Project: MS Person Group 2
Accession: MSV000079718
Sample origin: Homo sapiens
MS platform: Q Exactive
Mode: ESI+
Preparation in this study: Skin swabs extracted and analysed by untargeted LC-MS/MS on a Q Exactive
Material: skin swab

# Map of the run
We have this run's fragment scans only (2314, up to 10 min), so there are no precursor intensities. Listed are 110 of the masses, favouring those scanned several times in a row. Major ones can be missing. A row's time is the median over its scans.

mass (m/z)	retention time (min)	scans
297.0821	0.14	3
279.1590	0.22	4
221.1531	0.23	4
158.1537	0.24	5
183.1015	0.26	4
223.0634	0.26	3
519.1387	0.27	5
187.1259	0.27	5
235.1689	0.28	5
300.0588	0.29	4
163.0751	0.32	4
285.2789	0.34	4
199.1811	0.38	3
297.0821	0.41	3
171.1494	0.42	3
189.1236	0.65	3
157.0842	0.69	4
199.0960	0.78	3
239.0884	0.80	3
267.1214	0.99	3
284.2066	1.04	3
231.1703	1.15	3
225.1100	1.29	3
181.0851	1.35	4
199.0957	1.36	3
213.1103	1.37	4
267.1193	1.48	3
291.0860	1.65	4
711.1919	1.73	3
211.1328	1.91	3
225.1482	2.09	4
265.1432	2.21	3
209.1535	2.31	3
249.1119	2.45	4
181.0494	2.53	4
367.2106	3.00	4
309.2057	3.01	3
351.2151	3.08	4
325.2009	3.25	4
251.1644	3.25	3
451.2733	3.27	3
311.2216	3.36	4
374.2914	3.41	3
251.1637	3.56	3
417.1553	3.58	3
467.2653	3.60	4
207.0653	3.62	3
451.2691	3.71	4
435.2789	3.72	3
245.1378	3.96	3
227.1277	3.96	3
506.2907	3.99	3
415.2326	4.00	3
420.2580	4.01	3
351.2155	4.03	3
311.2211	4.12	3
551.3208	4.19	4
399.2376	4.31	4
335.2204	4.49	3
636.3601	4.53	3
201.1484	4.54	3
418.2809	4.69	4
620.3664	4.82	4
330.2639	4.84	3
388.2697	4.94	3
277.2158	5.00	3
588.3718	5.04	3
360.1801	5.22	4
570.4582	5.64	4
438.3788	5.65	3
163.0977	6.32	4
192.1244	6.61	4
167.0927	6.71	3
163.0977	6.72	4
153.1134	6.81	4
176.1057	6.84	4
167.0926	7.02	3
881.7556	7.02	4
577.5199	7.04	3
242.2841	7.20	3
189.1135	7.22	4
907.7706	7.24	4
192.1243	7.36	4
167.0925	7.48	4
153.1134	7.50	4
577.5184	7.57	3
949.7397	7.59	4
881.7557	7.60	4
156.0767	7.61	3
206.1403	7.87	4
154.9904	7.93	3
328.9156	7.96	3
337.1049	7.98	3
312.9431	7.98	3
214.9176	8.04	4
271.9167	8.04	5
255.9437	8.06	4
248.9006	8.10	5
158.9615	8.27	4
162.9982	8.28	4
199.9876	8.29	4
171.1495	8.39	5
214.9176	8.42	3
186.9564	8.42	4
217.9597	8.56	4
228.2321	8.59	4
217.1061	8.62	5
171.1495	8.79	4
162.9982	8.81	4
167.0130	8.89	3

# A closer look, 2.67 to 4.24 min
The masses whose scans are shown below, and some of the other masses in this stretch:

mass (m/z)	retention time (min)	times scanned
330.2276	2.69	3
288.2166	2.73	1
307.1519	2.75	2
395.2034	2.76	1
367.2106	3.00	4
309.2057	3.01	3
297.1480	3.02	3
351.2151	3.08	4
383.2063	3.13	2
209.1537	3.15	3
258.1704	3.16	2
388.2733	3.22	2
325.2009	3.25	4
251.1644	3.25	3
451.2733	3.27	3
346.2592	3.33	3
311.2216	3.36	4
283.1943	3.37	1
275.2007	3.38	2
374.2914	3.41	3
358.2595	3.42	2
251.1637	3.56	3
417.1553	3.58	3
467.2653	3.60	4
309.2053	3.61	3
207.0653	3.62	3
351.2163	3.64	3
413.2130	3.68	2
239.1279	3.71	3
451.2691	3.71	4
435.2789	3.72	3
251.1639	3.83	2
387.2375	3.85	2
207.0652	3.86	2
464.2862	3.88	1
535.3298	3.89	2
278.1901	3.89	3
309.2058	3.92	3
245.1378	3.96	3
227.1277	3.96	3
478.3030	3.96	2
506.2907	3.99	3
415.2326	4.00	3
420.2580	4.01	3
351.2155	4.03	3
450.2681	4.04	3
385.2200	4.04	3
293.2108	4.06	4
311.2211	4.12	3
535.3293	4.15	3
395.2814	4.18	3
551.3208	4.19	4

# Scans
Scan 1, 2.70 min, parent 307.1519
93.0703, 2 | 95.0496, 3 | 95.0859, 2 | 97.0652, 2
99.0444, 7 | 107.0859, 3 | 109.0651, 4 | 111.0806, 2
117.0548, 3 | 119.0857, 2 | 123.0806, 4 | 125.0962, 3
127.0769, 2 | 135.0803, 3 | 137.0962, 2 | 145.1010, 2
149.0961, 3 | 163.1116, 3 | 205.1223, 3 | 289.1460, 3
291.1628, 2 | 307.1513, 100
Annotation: Likely formula C15H24O5 ([M+Na]+, ion C15H24NaO5+). Confidence 0.87.
Peak assignments: 307.1513 C15H24NaO5+ (precursor); 205.1223 C13H17O2+; 163.1116 C11H15O+; 149.0961 C10H13O+; 145.1010 C11H13+; 137.0962 C9H13O+; 135.0803 C9H11O+; 125.0962 C8H13O+; 119.0857 C9H11+; 117.0548 C5H9O3+; 111.0806 C7H11O+; 109.0651 C7H9O+; 107.0859 C8H11+; 99.0444 C5H7O2+; 97.0652 C6H9O+; 95.0859 C7H11+; 95.0496 C6H7O+; 93.0703 C7H9+

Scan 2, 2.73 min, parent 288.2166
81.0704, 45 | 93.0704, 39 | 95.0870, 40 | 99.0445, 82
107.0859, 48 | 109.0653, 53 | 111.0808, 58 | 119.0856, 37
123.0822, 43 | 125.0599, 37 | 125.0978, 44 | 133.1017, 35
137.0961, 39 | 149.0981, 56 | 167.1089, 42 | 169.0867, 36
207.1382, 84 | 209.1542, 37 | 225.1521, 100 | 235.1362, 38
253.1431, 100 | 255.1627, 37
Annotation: Likely formula C15H26O4 ([M+NH4]+, ion C15H30NO4+).

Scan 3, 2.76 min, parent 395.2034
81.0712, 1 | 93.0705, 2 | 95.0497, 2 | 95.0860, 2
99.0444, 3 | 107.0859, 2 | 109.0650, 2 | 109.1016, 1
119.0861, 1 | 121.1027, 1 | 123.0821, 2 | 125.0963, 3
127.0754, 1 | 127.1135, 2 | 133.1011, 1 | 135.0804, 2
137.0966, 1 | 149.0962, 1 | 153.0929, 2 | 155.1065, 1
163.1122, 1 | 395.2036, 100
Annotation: Likely formula C19H32O7 ([M+Na]+, ion C19H32NaO7+). Confidence 0.80.
Peak assignments: 395.2036 C19H32NaO7+ (precursor); 163.1122 C11H15O+; 155.1065 C9H15O2+; 149.0962 C10H13O+; 137.0966 C9H13O+; 135.0804 C9H11O+; 133.1011 C10H13+; 127.0754 C7H11O2+; 125.0963 C8H13O+; 119.0861 C9H11+; 109.1016 C8H13+; 109.0650 C7H9O+; 107.0859 C8H11+; 99.0444 C5H7O2+; 95.0860 C7H11+; 95.0497 C6H7O+; 93.0705 C7H9+

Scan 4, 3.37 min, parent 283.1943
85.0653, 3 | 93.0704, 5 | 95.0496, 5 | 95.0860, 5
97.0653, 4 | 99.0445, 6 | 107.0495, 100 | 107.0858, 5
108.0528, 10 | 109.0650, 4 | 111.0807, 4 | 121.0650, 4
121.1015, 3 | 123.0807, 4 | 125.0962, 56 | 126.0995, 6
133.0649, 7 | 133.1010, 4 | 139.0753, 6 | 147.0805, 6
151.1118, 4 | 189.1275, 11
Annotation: By mass alone: 95.0860 C7H11+.

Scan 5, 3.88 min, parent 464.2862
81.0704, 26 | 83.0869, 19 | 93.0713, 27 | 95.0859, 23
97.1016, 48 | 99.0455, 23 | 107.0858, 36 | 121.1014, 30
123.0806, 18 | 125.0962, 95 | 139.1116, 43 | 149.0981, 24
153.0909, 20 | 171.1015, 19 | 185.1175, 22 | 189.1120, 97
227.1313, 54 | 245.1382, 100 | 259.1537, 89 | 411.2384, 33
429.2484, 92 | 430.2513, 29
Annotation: Composition C22H42NO9+; not identified further. Confidence 1.00. Class: Glycerolipids.
Peak assignments: 429.2484 C22H37O8+ loss of H2O + NH3; 411.2384 C22H35O7+ loss of 2 H2O + NH3; 259.1537 C13H23O5+; 245.1382 C12H21O5+; 227.1313 C15H17NO+•; 189.1120 C9H17O4+; 185.1175 C10H17O3+; 171.1015 C9H15O3+; 153.0909 C9H13O2+; 139.1116 C9H15O+; 125.0962 C8H13O+; 121.1014 C9H13+; 107.0858 C8H11+; 97.1016 C7H13+; 95.0859 C7H11+; 81.0704 C6H9+

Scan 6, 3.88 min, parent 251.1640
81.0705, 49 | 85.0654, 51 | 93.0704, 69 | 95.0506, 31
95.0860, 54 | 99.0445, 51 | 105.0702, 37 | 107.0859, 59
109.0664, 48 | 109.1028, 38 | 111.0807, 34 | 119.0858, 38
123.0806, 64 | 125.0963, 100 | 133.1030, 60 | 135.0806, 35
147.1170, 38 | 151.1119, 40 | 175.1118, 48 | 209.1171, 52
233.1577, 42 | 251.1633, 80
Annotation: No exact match. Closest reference: 5-hydroxyculmorin, CC1(C)C(O)CCC2(C)C3C(O)CC2(C)C(O)C31 ([M+H-2H2O]+ 219.1743), shifted by +31.9898 (+O2). Ion formula C15H23O3+. The link is tentative.
Peak assignments: 251.1633 C15H23O3+ (precursor); 209.1171 C12H17O3+ loss of C3H6; 147.1170 C11H15+; 135.0806 C9H11O+; 125.0963 C8H13O+; 119.0858 C9H11+; 111.0807 C7H11O+; 107.0859 C8H11+; 105.0702 C8H9+; 99.0445 C5H7O2+; 95.0860 C7H11+; 93.0704 C7H9+; 85.0654 C5H9O+; 81.0705 C6H9+

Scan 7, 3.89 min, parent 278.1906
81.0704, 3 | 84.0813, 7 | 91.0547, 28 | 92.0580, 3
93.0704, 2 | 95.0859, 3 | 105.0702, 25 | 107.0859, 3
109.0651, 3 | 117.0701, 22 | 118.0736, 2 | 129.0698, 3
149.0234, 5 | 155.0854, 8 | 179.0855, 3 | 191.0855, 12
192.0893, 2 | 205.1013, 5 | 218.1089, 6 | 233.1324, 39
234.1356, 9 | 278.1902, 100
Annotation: Composition C20H24N+; not identified further. Confidence 1.00. Class: Dibenzocycloheptenes.
Peak assignments: 278.1902 C20H24N+ (precursor); 233.1324 C18H17+ loss of C2H7N; 218.1089 C17H14+•; 205.1013 C16H13+ loss of C4H11N; 191.0855 C15H11+ loss of C5H13N; 179.0855 C14H11+ loss of C6H13N; 155.0854 C12H11+; 129.0698 C10H9+; 117.0701 C9H9+; 107.0859 C8H11+; 105.0702 C8H9+; 95.0859 C7H11+; 93.0704 C7H9+; 91.0547 C7H7+; 84.0813 C5H10N+; 81.0704 C6H9+

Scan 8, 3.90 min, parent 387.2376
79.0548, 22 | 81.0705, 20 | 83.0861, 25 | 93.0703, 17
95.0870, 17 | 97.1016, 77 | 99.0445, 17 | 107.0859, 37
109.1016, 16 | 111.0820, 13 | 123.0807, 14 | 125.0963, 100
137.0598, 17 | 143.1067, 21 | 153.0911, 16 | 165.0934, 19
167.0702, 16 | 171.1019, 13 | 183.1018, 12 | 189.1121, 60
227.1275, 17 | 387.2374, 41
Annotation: Composition C20H35O7+; not identified further. Confidence 0.97.
Peak assignments: 387.2374 C20H35O7+ (precursor); 227.1275 C12H19O4+; 189.1121 C9H17O4+; 183.1018 C10H15O3+; 171.1019 C9H15O3+; 167.0702 C9H11O3+; 153.0911 C9H13O2+; 143.1067 C8H15O2+; 137.0598 C8H9O2+; 125.0963 C8H13O+; 109.1016 C8H13+; 107.0859 C8H11+; 99.0445 C5H7O2+; 97.1016 C7H13+; 93.0703 C7H9+; 83.0861 C6H11+; 81.0705 C6H9+; 79.0548 C6H7+

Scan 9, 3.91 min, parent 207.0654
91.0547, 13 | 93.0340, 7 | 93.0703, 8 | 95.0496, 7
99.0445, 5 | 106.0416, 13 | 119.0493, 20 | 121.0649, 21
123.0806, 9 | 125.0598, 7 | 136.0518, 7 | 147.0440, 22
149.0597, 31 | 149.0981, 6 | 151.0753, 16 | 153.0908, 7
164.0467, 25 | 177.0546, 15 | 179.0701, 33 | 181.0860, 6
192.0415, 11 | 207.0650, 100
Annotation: Composition C11H11O4+; not identified further. Confidence 1.00.
Peak assignments: 207.0650 C11H11O4+ (precursor); 192.0415 C10H8O4+•; 179.0701 C10H11O3+ loss of CO; 177.0546 C10H9O3+ loss of CH2O; 164.0467 C9H8O3+•; 151.0753 C9H11O2+ loss of C2O2; 149.0597 C9H9O2+ loss of C2H2O2; 147.0440 C9H7O2+ loss of C2H4O2; 136.0518 C8H8O2+•; 125.0598 C7H9O2+ loss of C4H2O2; 121.0649 C8H9O+ loss of C3H2O3; 119.0493 C8H7O+ loss of C3H4O3; 106.0416 C7H6O+•; 99.0445 C5H7O2+; 95.0496 C6H7O+; 93.0703 C7H9+; 93.0340 C6H5O+; 91.0547 C7H7+

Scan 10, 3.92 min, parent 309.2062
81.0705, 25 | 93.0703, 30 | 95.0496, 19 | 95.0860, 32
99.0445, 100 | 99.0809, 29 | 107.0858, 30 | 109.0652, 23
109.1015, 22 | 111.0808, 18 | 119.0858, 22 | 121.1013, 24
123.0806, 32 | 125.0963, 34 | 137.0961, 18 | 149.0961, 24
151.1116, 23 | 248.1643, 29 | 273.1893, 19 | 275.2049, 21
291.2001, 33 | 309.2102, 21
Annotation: Composition C18H29O4+; not identified further. Confidence 1.00.
Peak assignments: 151.1116 C10H15O+; 149.0961 C10H13O+; 137.0961 C9H13O+; 125.0963 C8H13O+; 121.1013 C9H13+; 119.0858 C9H11+; 111.0808 C7H11O+; 109.1015 C8H13+; 109.0652 C7H9O+; 107.0858 C8H11+; 99.0809 C6H11O+; 99.0445 C5H7O2+; 95.0860 C7H11+; 95.0496 C6H7O+; 93.0703 C7H9+; 81.0705 C6H9+

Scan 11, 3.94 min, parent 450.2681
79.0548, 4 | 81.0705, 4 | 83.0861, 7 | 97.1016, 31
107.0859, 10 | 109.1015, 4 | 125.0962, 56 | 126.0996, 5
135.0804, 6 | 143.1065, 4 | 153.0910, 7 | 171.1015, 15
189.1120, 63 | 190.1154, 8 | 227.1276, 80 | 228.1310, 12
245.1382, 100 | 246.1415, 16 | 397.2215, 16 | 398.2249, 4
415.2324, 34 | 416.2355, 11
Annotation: Best ion formula, uncertain: C21H40NO9+.
Peak assignments: 415.2324 C21H35O8+ loss of H2O + NH3; 397.2215 C21H33O7+ loss of 2 H2O + NH3; 245.1382 C12H21O5+; 227.1276 C12H19O4+; 189.1120 C9H17O4+; 171.1015 C9H15O3+; 153.0910 C9H13O2+; 143.1065 C8H15O2+; 135.0804 C9H11O+; 125.0962 C8H13O+; 107.0859 C8H11+; 97.1016 C7H13+; 83.0861 C6H11+; 81.0705 C6H9+

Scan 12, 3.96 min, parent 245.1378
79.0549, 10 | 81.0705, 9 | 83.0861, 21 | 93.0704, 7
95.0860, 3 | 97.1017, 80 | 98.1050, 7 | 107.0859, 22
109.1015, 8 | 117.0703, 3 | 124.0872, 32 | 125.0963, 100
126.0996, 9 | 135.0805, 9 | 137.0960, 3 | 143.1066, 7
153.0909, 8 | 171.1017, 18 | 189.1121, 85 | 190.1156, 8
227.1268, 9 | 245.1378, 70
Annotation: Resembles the [M+H]+ spectrum of Diethyl 2-methyl-3-oxosuccinate (CCOC(=O)C(=O)C(C)C(=O)OCC, m/z 203.0914); the precursor differs by +C3H6. Formula C12H20O5, [M+H]+. The link is tentative.
Peak assignments: 245.1378 C12H21O5+ (precursor); 189.1121 C9H17O4+ loss of C3H4O; 171.1017 C9H15O3+ loss of C3H6O2; 153.0909 C9H13O2+ loss of C3H8O3; 135.0805 C9H11O+; 125.0963 C8H13O+; 109.1015 C8H13+; 107.0859 C8H11+; 97.1017 C7H13+; 93.0704 C7H9+; 83.0861 C6H11+; 81.0705 C6H9+; 79.0549 C6H7+

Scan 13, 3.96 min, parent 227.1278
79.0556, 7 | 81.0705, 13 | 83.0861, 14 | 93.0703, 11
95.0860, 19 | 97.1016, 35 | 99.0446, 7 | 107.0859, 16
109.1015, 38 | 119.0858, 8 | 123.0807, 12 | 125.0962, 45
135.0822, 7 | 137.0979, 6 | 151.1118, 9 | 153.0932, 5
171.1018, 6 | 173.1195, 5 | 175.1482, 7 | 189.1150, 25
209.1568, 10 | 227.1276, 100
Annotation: Comes out with scan 12, and the two masses fit one molecule, C12H20O5, as [M+H]+ there and [M+H-H2O]+ here. So this ion is probably C12H19O4+.
Peak assignments: 227.1276 C12H19O4+ (precursor); 171.1018 C9H15O3+ loss of C3H4O; 151.1118 C10H15O+ loss of C2H4O3; 125.0962 C8H13O+; 119.0858 C9H11+; 109.1015 C8H13+; 107.0859 C8H11+; 99.0446 C5H7O2+; 97.1016 C7H13+; 95.0860 C7H11+; 93.0703 C7H9+; 83.0861 C6H11+; 81.0705 C6H9+

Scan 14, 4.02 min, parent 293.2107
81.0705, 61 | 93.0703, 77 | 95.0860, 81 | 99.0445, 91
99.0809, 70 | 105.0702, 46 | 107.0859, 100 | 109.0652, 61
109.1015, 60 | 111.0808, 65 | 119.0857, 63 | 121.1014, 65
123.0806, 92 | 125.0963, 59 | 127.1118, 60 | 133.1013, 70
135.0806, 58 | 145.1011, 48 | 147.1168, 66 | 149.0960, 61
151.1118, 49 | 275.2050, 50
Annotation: Composition C18H29O3+; not identified further. Confidence 1.00.
Peak assignments: 151.1118 C10H15O+; 149.0960 C10H13O+; 147.1168 C11H15+; 145.1011 C11H13+; 135.0806 C9H11O+; 133.1013 C10H13+; 127.1118 C8H15O+; 125.0963 C8H13O+; 121.1014 C9H13+; 119.0857 C9H11+; 111.0808 C7H11O+; 109.1015 C8H13+; 109.0652 C7H9O+; 107.0859 C8H11+; 105.0702 C8H9+; 99.0809 C6H11O+; 99.0445 C5H7O2+; 95.0860 C7H11+; 93.0703 C7H9+; 81.0705 C6H9+

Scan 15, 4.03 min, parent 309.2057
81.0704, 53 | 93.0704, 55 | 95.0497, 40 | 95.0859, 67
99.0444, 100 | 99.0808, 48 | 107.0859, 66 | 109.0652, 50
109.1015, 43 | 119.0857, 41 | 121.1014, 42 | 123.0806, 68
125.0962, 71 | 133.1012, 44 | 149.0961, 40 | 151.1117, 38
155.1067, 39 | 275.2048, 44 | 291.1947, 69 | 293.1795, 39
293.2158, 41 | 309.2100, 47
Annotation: Composition C18H29O4+; not identified further. Confidence 1.00.
Peak assignments: 309.2100 C18H29O4+ (precursor); 291.1947 C18H27O3+ loss of H2O; 155.1067 C9H15O2+; 151.1117 C10H15O+; 149.0961 C10H13O+; 133.1012 C10H13+; 125.0962 C8H13O+; 121.1014 C9H13+; 119.0857 C9H11+; 109.1015 C8H13+; 109.0652 C7H9O+; 107.0859 C8H11+; 99.0808 C6H11O+; 99.0444 C5H7O2+; 95.0859 C7H11+; 95.0497 C6H7O+; 93.0704 C7H9+; 81.0704 C6H9+

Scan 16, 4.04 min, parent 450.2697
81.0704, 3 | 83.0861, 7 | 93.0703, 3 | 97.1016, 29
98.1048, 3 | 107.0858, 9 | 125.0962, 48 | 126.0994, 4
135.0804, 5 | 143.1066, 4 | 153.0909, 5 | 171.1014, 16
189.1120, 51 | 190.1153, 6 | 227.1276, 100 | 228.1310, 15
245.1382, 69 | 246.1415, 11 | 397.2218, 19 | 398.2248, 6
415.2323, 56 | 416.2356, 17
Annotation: Best ion formula, uncertain: C21H40NO9+.
Peak assignments: 415.2323 C21H35O8+ loss of H2O + NH3; 397.2218 C21H33O7+ loss of 2 H2O + NH3; 245.1382 C12H21O5+; 227.1276 C12H19O4+; 189.1120 C9H17O4+; 171.1014 C9H15O3+; 153.0909 C9H13O2+; 143.1066 C8H15O2+; 135.0804 C9H11O+; 125.0962 C8H13O+; 107.0858 C8H11+; 97.1016 C7H13+; 83.0861 C6H11+

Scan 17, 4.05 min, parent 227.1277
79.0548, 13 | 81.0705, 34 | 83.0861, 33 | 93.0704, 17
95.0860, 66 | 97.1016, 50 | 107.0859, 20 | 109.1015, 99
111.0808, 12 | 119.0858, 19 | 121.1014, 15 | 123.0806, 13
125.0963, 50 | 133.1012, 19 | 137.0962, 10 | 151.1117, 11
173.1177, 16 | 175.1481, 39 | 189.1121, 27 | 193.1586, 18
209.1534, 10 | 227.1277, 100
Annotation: Elutes with scan 12, and the two masses fit one molecule, C12H20O5, as [M+H]+ there and [M+H-H2O]+ here. That would make the ion C12H19O4+.
Peak assignments: 227.1277 C12H19O4+ (precursor); 189.1121 C9H17O4+ loss of C3H2; 173.1177 C9H17O3+ loss of C3H2O; 151.1117 C10H15O+ loss of C2H4O3; 137.0962 C9H13O+ loss of C3H6O3; 133.1012 C10H13+ loss of C2H6O4; 125.0963 C8H13O+; 121.1014 C9H13+; 119.0858 C9H11+; 111.0808 C7H11O+; 109.1015 C8H13+; 107.0859 C8H11+; 97.1016 C7H13+; 95.0860 C7H11+; 93.0704 C7H9+; 83.0861 C6H11+; 81.0705 C6H9+; 79.0548 C6H7+

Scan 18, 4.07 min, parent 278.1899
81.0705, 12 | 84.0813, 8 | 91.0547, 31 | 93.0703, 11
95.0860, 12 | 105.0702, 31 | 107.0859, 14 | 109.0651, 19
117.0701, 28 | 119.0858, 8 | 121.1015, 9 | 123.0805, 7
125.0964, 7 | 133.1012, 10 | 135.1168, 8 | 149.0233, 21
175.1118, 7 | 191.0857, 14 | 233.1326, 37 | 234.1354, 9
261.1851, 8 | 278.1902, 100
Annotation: Best ion formula, uncertain: C20H24N+. Confidence 0.89.
Peak assignments: 278.1902 C20H24N+ (precursor); 233.1326 C18H17+ loss of C2H7N; 191.0857 C15H11+ loss of C5H13N; 135.1168 C10H15+; 133.1012 C10H13+; 121.1015 C9H13+; 119.0858 C9H11+; 117.0701 C9H9+; 107.0859 C8H11+; 105.0702 C8H9+; 95.0860 C7H11+; 93.0703 C7H9+; 91.0547 C7H7+; 84.0813 C5H10N+; 81.0705 C6H9+

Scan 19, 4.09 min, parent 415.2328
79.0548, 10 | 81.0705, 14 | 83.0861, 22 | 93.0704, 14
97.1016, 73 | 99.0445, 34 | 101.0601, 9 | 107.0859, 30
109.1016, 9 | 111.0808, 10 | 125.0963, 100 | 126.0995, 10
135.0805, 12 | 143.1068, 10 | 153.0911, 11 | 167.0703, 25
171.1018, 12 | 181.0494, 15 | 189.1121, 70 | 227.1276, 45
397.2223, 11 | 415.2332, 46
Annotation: Composition C21H35O8+; not identified further. Possibly formed in the source. Confidence 0.94.
Peak assignments: 415.2332 C21H35O8+ (precursor); 397.2223 C21H33O7+ loss of H2O; 227.1276 C12H19O4+; 189.1121 C9H17O4+; 181.0494 C9H9O4+; 171.1018 C9H15O3+; 167.0703 C9H11O3+; 153.0911 C9H13O2+; 143.1068 C8H15O2+; 135.0805 C9H11O+; 125.0963 C8H13O+; 111.0808 C7H11O+; 109.1016 C8H13+; 107.0859 C8H11+; 101.0601 C5H9O2+; 99.0445 C5H7O2+; 97.1016 C7H13+; 93.0704 C7H9+; 83.0861 C6H11+; 81.0705 C6H9+; 79.0548 C6H7+

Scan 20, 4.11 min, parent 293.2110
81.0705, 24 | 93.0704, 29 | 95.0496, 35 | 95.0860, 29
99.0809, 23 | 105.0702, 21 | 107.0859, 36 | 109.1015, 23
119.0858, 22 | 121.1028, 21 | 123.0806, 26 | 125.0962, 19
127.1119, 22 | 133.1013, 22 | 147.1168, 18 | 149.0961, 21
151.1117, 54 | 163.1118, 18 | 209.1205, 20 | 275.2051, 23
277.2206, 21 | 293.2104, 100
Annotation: Composition C18H29O3+; not identified further. Confidence 1.00.
Peak assignments: 293.2104 C18H29O3+ (precursor); 163.1118 C11H15O+; 151.1117 C10H15O+; 149.0961 C10H13O+; 147.1168 C11H15+; 133.1013 C10H13+; 127.1119 C8H15O+; 125.0962 C8H13O+; 119.0858 C9H11+; 109.1015 C8H13+; 107.0859 C8H11+; 105.0702 C8H9+; 99.0809 C6H11O+; 95.0860 C7H11+; 95.0496 C6H7O+; 93.0704 C7H9+; 81.0705 C6H9+

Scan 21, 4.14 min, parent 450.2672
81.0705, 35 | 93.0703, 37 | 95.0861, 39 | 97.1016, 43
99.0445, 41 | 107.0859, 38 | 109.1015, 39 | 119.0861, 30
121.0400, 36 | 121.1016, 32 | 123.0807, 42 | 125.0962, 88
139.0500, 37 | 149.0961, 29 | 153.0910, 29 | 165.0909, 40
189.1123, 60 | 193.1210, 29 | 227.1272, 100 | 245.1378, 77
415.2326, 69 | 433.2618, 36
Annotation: By mass alone: 149.0961 C10H13O+, 139.0500 C6H7N2O2+, 125.0962 C8H13O+, 121.1016 C9H13+, 119.0861 C9H11+, 109.1015 C8H13+, 107.0859 C8H11+, 99.0445 C5H7O2+, 97.1016 C7H13+, 95.0861 C7H11+, 93.0703 C7H9+, 81.0705 C6H9+.

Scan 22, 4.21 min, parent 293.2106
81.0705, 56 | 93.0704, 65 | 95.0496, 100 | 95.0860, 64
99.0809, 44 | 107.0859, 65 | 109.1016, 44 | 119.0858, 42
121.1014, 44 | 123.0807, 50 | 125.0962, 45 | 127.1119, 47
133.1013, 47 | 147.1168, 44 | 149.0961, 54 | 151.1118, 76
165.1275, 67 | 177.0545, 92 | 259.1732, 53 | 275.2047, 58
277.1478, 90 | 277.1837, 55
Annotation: By mass alone: 165.1275 C11H17O+, 151.1118 C10H15O+, 149.0961 C10H13O+, 147.1168 C11H15+, 133.1013 C10H13+, 127.1119 C8H15O+, 125.0962 C8H13O+, 121.1014 C9H13+, 119.0858 C9H11+, 109.1016 C8H13+, 107.0859 C8H11+, 99.0809 C6H11O+, 95.0860 C7H11+, 95.0496 C6H7O+, 93.0704 C7H9+, 81.0705 C6H9+.

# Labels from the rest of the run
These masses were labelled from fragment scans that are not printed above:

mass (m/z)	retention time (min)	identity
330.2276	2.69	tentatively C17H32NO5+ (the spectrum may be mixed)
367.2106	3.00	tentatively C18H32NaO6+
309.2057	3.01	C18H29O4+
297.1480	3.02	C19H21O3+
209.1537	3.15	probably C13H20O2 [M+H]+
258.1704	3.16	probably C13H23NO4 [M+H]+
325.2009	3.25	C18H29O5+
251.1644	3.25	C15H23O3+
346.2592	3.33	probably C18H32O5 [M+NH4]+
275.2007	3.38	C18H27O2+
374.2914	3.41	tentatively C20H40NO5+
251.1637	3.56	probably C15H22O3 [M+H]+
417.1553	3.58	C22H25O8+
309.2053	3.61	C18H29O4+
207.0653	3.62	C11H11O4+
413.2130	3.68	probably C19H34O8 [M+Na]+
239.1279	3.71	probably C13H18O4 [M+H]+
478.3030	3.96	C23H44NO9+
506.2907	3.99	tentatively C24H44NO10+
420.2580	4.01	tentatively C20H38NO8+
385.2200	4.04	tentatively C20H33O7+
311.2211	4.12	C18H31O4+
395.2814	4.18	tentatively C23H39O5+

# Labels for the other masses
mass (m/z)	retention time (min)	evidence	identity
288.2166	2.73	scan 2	probably C15H26O4 [M+NH4]+
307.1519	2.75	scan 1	probably C15H24O5 [M+Na]+
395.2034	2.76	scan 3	probably C19H32O7 [M+Na]+
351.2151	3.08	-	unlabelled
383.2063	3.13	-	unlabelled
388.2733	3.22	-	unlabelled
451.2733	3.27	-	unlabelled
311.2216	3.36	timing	probably [M+H-H2O]+ of the molecule that gives 346.2592 (C18H32O5)
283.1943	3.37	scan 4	unlabelled
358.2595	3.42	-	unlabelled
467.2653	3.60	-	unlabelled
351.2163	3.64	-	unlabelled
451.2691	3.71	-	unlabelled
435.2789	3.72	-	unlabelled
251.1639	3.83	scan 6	C15H23O3+
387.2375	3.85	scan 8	C20H35O7+
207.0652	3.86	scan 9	C11H11O4+
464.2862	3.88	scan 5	C22H42NO9+
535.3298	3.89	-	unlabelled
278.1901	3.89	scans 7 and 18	C20H24N+
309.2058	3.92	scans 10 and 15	C18H29O4+
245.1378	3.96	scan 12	probably C12H20O5 [M+H]+
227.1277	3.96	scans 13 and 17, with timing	probably [M+H-H2O]+ of the molecule that gives 245.1378 (C12H20O5)
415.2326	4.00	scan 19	C21H35O8+
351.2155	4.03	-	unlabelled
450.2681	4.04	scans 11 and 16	tentatively C21H40NO9+
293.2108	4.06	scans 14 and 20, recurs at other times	C18H29O3+ (perhaps background, or a peak's tail)
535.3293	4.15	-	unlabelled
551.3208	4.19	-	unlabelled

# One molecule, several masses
- At 3.33 min, 2 masses probably come from one molecule, C18H32O5: 346.2592 [M+NH4]+ and 311.2216 [M+H-H2O]+.
- At 3.96 min, 2 masses probably come from one molecule, C12H20O5: 245.1378 [M+H]+ and 227.1277 [M+H-H2O]+.